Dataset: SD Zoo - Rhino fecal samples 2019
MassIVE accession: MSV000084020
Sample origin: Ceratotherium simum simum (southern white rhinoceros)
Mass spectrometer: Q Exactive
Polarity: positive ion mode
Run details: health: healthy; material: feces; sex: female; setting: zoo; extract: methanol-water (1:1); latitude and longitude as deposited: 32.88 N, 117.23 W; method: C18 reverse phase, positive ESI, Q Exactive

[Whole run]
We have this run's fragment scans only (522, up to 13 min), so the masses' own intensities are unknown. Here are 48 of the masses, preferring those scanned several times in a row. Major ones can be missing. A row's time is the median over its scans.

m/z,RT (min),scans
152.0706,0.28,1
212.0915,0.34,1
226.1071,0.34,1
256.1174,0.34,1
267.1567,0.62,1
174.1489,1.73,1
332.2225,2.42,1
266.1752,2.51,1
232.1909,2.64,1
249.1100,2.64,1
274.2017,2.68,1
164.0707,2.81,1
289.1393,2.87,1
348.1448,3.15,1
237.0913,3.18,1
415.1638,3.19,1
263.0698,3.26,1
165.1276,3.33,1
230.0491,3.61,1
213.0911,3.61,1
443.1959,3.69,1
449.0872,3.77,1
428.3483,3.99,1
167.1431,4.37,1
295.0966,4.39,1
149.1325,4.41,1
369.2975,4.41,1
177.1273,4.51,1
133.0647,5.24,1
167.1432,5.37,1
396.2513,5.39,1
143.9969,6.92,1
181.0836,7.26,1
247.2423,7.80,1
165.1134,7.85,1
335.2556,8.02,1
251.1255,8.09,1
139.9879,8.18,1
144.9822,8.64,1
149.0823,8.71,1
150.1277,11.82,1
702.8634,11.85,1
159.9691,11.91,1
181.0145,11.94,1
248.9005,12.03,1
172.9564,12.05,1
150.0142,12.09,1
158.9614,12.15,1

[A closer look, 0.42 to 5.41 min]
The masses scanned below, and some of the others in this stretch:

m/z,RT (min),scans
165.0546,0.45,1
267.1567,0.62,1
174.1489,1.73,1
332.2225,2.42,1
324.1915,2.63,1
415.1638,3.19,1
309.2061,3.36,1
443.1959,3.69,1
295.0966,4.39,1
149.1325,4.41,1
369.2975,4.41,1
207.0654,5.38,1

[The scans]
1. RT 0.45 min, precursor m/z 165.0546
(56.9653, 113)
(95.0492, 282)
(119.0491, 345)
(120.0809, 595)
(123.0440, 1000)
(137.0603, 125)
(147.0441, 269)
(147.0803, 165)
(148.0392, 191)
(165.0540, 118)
Precursor loses H2O to 147.0441, CO to 137.0603, C2H2O to 123.0440, CH2O2 to 119.0491. Small ions: 137.0603 C8H9O2+, 123.0440 C7H7O2+, 95.0492 C6H7O+.

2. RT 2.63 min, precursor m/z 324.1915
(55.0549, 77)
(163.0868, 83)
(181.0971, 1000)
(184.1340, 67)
Ion formula probably C16H26N3O4+.
Fragment ions: 184.1340 C10H18NO2+; 181.0971 C9H13N2O2+; 163.0868 C9H11N2O+; 55.0549 C4H7+
Candidates for C16H25N3O4 [M+H]+, with the chance of each: O=C1NC2(CCCC2)C(=O)N1CCN1CCOC2(CCOC2)C1 (12%); something else (88%)

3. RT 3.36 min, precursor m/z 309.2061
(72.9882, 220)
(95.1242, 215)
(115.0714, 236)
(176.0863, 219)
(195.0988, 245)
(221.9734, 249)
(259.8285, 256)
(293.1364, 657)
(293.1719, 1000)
The ion is C18H29O4+. This scan alone may not settle the call. Some main peaks are unassigned, so the spectrum may be mixed.

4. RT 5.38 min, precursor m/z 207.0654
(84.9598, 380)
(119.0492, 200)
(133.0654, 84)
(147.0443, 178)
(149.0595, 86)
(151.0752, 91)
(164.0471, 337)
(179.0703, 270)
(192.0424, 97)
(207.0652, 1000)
Likely formula C11H10O4 ([M+H]+, ion C11H11O4+).
Fragment ions: 207.0652 C11H11O4+ precursor; 192.0424 C10H8O4+•; 179.0703 C10H11O3+; 164.0471 C9H8O3+•; 151.0752 C9H11O2+; 149.0595 C9H9O2+; 147.0443 C9H7O2+; 133.0654 C9H9O+; 119.0492 C8H7O+

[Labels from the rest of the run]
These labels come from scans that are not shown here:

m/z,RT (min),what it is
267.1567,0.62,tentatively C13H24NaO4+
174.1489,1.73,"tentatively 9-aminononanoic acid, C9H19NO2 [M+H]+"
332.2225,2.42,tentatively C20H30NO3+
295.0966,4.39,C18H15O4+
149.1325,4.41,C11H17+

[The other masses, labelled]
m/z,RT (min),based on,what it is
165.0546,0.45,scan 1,not assigned
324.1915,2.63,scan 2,tentatively C16H26N3O4+
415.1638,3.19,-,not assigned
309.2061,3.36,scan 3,probably C18H29O4+ (the spectrum may be mixed)
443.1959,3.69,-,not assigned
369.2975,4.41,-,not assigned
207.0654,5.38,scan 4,probably C11H10O4 [M+H]+